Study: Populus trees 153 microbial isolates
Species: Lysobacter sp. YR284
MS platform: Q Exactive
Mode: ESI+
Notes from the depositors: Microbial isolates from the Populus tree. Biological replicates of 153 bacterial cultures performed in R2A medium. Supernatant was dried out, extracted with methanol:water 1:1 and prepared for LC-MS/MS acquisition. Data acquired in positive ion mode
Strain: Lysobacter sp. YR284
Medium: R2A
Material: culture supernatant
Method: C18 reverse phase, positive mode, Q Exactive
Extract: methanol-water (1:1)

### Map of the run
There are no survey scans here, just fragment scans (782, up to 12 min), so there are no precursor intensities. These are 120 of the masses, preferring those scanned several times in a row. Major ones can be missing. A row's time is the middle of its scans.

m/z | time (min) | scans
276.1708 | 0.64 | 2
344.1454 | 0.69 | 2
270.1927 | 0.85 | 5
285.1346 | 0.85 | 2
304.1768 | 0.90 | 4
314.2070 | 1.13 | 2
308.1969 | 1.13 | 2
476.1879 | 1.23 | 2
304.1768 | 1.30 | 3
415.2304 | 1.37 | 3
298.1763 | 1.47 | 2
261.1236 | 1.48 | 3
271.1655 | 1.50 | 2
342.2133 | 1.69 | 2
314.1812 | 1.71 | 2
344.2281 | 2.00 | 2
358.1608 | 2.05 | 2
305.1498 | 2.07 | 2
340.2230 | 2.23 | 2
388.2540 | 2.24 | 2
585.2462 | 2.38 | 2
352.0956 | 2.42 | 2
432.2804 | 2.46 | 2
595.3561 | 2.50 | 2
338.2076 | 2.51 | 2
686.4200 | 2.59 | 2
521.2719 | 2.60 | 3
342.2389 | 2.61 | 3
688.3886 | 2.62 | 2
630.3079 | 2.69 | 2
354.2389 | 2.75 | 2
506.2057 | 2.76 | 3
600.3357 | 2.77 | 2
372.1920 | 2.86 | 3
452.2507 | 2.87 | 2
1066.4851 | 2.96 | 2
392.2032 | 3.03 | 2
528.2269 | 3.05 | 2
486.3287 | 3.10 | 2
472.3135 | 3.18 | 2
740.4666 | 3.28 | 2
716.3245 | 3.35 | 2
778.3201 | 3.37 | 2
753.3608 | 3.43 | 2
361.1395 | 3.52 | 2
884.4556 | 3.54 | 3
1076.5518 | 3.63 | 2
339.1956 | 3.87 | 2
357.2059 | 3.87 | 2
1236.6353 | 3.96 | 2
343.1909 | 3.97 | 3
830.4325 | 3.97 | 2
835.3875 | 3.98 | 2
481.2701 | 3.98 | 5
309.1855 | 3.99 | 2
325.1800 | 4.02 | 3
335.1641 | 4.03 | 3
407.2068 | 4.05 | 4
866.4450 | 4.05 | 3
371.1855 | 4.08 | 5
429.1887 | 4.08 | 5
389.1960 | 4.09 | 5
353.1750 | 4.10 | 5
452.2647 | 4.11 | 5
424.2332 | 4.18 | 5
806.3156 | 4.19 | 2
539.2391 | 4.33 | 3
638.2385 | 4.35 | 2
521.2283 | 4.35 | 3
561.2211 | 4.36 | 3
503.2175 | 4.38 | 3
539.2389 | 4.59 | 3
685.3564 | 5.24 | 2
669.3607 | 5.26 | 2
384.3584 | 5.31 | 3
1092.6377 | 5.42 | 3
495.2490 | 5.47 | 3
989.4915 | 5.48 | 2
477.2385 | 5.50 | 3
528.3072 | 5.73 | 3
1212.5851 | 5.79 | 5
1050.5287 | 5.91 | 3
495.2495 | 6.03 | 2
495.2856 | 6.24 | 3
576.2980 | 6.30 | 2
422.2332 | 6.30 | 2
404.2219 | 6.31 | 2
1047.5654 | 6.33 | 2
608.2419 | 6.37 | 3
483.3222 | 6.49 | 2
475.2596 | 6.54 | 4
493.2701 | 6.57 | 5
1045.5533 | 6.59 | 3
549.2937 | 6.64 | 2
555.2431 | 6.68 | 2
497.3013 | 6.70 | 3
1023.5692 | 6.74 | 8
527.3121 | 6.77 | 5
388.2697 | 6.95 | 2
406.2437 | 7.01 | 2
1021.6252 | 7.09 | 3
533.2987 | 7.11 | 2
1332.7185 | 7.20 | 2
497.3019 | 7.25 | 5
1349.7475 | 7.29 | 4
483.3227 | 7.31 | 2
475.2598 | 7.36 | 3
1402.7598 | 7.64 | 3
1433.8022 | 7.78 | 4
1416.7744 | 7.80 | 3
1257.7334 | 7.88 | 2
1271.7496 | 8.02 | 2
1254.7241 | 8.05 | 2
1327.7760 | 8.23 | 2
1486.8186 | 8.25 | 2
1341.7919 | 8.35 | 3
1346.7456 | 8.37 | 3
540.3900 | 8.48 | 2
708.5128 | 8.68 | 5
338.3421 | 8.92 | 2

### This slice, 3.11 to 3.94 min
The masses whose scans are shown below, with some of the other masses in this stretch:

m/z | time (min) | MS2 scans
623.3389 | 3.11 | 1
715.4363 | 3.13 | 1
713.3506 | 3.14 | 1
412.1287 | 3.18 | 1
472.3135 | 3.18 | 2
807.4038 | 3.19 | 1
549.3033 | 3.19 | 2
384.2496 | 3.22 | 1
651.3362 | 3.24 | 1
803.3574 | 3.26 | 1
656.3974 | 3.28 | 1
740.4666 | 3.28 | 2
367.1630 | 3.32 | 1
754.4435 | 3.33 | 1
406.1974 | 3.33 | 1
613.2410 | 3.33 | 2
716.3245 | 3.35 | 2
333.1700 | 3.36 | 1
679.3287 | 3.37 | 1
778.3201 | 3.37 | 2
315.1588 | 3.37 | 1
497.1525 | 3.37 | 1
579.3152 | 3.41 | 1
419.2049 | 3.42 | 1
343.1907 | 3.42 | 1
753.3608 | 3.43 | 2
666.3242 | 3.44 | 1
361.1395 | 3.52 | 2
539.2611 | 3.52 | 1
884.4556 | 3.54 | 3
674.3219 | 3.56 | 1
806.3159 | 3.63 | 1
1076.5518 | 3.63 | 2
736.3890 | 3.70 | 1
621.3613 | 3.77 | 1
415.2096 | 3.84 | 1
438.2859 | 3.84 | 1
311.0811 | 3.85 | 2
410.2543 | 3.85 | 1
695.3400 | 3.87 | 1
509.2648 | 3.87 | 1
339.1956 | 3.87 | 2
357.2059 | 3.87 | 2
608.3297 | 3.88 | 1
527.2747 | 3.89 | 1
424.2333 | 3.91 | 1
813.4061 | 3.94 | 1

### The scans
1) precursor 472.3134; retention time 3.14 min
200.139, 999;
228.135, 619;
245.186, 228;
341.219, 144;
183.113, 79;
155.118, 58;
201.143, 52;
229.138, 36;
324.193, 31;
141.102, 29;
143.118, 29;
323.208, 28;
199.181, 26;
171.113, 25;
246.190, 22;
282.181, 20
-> Formula candidates: C22H42N5O6+, score 0.13. Low-mass fragments fit 155.118 C8H15N2O+.

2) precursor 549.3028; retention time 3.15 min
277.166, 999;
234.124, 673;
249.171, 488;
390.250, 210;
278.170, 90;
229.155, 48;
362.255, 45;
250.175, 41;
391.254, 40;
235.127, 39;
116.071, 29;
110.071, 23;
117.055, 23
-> Ion formula probably C26H41N6O7+. A better scan would help confirm this.

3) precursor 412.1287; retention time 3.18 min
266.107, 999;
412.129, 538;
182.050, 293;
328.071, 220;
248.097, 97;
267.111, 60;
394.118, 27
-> Formula candidates: C20H24NNaO5P+, score 0.08.

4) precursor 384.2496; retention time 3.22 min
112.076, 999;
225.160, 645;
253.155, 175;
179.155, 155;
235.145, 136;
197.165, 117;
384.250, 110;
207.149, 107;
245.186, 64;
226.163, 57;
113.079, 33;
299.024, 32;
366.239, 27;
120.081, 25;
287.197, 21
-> Ion C19H34N3O5+, likely [M+H]+ of C19H33N3O5; structure open.

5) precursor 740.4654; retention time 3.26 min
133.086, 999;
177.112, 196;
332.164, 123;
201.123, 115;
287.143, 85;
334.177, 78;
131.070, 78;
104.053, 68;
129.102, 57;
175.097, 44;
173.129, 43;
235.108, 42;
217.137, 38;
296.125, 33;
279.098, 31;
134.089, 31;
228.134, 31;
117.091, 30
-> Likely HO-PEG16-OH, OCCOCCOCCOCCOCCOCCOCCOCCOCCOCCOCCOCCOCCOCCOCCOCCO or a close isomer (C32H66O17, [M+NH4]+). Likely class: Organooxygen compounds.
Ranked candidates for C32H66O17 [M+NH4]+:
HO-PEG16-OH, OCCOCCOCCOCCOCCOCCOCCOCCOCCOCCOCCOCCOCCOCCOCCOCCO: 46%
CCOC(O)COCCOCCOCCOCCOCCOCCOCCOCCOCCOCCOCCOCCOCCOCCO: 3%
none of these: 51%

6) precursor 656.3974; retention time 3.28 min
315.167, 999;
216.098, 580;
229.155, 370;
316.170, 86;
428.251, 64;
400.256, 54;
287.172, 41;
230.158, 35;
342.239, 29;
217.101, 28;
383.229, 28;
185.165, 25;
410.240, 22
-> No annotation.

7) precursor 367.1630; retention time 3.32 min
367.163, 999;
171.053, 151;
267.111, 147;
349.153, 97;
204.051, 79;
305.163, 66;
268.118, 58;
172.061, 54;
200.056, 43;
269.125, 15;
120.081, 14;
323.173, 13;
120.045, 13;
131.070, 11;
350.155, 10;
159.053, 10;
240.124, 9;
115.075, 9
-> Ion C19H24N2NaO4+, likely [M+Na]+ of C19H24N2O4; structure open.

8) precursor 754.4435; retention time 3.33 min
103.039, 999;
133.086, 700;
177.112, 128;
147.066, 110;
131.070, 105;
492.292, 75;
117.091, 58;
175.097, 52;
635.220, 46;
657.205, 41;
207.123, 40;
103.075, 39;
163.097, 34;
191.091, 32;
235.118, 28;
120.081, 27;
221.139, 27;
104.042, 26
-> Ion C32H68NO18+, likely [M+NH4]+ of C32H64O18; structure open.

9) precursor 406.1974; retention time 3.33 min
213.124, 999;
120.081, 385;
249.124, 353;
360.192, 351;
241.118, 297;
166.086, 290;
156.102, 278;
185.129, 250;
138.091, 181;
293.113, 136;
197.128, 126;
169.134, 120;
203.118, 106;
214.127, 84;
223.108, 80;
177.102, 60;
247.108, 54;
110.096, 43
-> Ion C20H28N3O6+, likely [M+H]+ of C20H27N3O6; structure open.

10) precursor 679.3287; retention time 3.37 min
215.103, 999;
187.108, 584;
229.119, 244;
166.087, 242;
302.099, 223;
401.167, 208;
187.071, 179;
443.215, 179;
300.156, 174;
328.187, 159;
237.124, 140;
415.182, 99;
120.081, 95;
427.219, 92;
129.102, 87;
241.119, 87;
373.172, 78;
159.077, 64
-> Formula candidates: C30H51N2O15+, score 0.18. Low-mass fragments fit 159.077 C6H11N2O3+, 129.102 C6H13N2O+, 120.081 C8H10N+.

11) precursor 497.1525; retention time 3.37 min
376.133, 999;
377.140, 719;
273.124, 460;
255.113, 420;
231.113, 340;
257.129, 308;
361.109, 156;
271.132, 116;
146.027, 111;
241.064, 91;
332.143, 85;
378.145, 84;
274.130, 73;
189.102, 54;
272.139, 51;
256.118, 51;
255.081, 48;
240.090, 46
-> Ion formula probably C21H29N4O6S2+.

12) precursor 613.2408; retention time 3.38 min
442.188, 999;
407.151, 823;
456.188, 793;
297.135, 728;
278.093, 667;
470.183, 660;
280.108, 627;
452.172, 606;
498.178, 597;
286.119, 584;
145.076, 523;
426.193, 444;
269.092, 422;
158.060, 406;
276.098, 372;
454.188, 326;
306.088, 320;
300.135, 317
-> Formula candidates: C32H33N6O7+, score 0.12. Low-mass fragments fit 145.076 C9H9N2+.

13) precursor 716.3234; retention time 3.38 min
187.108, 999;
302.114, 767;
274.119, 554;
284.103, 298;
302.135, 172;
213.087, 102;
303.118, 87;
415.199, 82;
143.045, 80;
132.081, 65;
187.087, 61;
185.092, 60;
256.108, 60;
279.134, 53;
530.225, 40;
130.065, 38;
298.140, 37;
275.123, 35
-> Ion C33H46N7O11+, likely [M+H]+ of C33H45N7O11; structure open. Likely class: Polypeptides.

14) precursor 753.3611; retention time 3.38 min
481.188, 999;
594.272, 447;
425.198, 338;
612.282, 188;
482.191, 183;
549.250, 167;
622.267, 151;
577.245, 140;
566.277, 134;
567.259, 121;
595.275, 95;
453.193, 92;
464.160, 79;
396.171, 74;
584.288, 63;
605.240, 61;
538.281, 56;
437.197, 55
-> Ion formula probably C41H49N6O8+.

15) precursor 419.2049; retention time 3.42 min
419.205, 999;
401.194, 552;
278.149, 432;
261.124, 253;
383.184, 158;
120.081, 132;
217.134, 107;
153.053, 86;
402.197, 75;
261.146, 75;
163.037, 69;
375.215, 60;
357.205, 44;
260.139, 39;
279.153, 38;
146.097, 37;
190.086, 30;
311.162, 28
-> Losses from the precursor: H2O to 401.194, 2 H2O to 383.184, CO2 to 375.215. Low-mass fragments fit 146.097 C10H12N+, 120.081 C8H10N+.

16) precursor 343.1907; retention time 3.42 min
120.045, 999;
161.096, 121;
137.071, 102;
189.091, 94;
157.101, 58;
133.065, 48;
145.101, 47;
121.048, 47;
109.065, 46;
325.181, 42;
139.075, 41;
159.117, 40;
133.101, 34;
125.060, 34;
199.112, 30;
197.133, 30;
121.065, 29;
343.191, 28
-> The ion is C21H27O4+. Much of the strong signal is not assigned to this ion.

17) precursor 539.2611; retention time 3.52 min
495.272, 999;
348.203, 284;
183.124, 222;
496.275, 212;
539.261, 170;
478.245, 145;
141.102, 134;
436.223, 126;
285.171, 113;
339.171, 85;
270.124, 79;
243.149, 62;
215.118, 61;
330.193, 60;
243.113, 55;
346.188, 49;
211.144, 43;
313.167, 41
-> Ion C27H35N6O6+, likely [M+H]+ of C27H34N6O6; structure open. Likely class: Carboxylic acids and derivatives.

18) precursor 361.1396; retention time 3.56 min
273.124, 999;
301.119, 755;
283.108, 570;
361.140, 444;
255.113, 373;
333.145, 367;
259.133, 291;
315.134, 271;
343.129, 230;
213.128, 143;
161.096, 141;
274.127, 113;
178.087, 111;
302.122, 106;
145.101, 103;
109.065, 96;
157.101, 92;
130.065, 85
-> Ion C18H21N2O6+, likely [M+H]+ of C18H20N2O6; structure open.
Ranked candidates for C18H20N2O6 [M+H]+:
CC1=C(CCC(=O)O)C(=Cc2[nH]c(C=O)c(C)c2CCC(=O)O)NC1=O (in silico): 9%
Cc1c(-c2[nH]c(C=O)c(CCC(=O)O)c2C)[nH]c(C=O)c1CCC(=O)O (in silico): 3%
Cc1c(C=O)[nH]c(-c2[nH]c(C=O)c(C)c2CCC(=O)O)c1CCC(=O)O (in silico): 3%
none of these: 85%

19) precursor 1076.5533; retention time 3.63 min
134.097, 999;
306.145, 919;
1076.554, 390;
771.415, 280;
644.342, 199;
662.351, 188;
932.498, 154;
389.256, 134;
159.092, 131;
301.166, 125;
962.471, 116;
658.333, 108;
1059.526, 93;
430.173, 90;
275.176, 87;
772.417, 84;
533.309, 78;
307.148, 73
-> Low-mass fragments fit 159.092 C10H11N2+, 134.097 C9H12N+.

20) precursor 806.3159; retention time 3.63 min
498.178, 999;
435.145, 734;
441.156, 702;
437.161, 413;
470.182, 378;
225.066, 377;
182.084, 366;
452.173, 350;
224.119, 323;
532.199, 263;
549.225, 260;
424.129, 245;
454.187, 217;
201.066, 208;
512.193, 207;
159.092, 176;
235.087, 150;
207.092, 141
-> Low-mass fragments fit 159.092 C10H11N2+.

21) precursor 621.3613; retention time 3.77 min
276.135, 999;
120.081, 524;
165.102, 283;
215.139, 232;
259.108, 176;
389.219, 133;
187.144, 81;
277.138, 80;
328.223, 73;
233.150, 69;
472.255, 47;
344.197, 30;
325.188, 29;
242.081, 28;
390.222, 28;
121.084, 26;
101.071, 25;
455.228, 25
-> Ion C30H49N6O8+, likely [M+H]+ of C30H48N6O8; structure open.

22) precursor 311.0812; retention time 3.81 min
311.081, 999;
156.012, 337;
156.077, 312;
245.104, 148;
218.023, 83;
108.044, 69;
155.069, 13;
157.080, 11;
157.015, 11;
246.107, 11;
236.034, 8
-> [M+H]+ of Sulfadimethoxine (C12H14N4O4S); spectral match. COc1cc(NS(=O)(=O)c2ccc(N)cc2)nc(OC)n1 Isomers are not excluded.

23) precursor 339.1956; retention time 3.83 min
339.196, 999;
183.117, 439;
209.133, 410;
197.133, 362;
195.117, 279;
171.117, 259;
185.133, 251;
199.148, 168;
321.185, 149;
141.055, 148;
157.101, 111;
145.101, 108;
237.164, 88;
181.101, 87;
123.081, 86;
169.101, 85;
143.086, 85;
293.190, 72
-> The ion is C22H27O3+.

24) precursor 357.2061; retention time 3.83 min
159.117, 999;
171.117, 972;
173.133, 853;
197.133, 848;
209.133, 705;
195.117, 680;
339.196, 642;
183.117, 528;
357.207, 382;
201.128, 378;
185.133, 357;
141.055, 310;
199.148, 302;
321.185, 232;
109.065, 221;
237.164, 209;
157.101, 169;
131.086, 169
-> The ion is C22H29O4+.

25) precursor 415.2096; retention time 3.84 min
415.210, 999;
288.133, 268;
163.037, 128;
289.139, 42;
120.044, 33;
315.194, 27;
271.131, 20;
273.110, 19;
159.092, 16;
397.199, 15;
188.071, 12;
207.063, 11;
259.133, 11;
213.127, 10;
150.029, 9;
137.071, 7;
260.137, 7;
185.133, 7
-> Ion formula probably C19H31N2O8+. A better scan would help confirm this.

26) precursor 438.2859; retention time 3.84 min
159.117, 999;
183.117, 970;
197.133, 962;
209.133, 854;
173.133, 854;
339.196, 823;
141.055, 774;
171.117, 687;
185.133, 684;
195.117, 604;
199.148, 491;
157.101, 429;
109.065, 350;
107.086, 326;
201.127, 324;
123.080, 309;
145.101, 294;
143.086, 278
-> Ion C24H40NO6+, likely [M+NH4]+ of C24H36O6; structure open.

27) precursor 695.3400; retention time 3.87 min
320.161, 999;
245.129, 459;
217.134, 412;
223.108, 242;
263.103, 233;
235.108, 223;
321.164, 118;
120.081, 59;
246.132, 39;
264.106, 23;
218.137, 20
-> Low-mass fragments fit 120.081 C8H10N+.

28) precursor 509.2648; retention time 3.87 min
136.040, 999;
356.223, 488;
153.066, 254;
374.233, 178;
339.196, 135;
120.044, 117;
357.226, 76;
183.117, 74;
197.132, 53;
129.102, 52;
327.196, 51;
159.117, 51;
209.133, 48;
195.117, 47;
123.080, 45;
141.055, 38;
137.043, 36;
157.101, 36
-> Ion C29H37N2O6+, likely [M+H]+ of C29H36N2O6; structure open.

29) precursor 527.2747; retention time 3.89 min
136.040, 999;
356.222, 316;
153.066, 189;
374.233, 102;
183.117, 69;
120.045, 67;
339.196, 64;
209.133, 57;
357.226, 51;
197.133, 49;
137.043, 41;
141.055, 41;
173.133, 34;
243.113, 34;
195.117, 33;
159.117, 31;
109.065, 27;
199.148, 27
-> Ion formula probably C29H39N2O7+.

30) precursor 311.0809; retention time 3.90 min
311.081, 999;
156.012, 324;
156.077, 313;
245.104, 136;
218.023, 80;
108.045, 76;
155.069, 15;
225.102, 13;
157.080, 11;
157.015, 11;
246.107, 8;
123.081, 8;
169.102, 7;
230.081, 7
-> C12H14N4O4S, seen as [M+H]+. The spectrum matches Sulfadimethoxine, COc1cc(NS(=O)(=O)c2ccc(N)cc2)nc(OC)n1 (MSI level 2).

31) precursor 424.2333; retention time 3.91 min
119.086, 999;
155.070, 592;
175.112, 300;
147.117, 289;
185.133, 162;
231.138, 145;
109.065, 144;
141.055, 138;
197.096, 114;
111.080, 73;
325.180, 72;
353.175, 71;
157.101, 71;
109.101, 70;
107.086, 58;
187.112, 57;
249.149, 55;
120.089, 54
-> Ion C22H34NO7+, likely [M+NH4]+ of C22H30O7; structure open.

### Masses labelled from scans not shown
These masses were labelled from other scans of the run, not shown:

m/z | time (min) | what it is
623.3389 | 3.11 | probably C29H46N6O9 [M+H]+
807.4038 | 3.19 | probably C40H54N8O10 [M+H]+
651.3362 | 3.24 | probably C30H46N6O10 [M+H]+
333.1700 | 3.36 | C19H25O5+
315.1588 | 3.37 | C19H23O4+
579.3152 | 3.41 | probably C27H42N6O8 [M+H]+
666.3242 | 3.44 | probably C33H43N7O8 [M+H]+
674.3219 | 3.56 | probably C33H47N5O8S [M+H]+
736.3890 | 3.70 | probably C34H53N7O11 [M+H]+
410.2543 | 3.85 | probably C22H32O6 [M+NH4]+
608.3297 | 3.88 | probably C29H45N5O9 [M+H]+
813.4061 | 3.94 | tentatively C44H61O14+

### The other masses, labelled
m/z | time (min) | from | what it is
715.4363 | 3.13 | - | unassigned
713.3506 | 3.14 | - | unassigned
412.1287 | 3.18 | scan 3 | unassigned
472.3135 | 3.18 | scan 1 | unassigned
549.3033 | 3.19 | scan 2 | tentatively C26H41N6O7+
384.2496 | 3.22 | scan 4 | probably C19H33N3O5 [M+H]+
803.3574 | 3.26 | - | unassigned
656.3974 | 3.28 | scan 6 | unassigned
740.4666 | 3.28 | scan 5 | likely HO-PEG16-OH or an isomer, C32H66O17 [M+NH4]+, usually a lab contaminant
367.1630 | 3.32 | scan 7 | probably C19H24N2O4 [M+Na]+
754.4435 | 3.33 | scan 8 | probably C32H64O18 [M+NH4]+
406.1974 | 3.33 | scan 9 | probably C20H27N3O6 [M+H]+
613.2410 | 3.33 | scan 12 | unassigned
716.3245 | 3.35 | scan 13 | probably C33H45N7O11 [M+H]+
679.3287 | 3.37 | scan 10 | unassigned
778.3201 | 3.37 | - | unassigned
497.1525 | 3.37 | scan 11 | tentatively C21H29N4O6S2+
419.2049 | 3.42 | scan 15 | unassigned
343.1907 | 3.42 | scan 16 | probably C21H27O4+ (the spectrum may be mixed)
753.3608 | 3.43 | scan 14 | tentatively C41H49N6O8+
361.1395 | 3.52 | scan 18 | probably C18H20N2O6 [M+H]+
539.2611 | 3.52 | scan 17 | probably C27H34N6O6 [M+H]+
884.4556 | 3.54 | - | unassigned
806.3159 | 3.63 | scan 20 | unassigned
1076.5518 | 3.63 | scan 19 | unassigned
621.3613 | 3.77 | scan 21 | probably C30H48N6O8 [M+H]+
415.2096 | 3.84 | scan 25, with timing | tentatively C19H31N2O8+, though it may just be [M+Na]+ of the molecule that gives 410.2543 (C22H32O6)
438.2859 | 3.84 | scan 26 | probably C24H36O6 [M+NH4]+
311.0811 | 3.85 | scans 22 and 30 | putatively Sulfadimethoxine, C12H14N4O4S [M+H]+, often an added standard
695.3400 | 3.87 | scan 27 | unassigned
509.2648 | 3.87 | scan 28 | probably C29H36N2O6 [M+H]+
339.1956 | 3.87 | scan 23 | C22H27O3+
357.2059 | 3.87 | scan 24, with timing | probably [M+H-2H2O]+ of the molecule that gives 410.2543 (C22H32O6)
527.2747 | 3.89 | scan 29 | tentatively C29H39N2O7+
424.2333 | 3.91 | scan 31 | probably C22H30O7 [M+NH4]+

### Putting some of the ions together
- At 3.85 min, 2 masses probably come from one molecule, C22H32O6: 410.2543 [M+NH4]+ and 357.2059 [M+H-2H2O]+.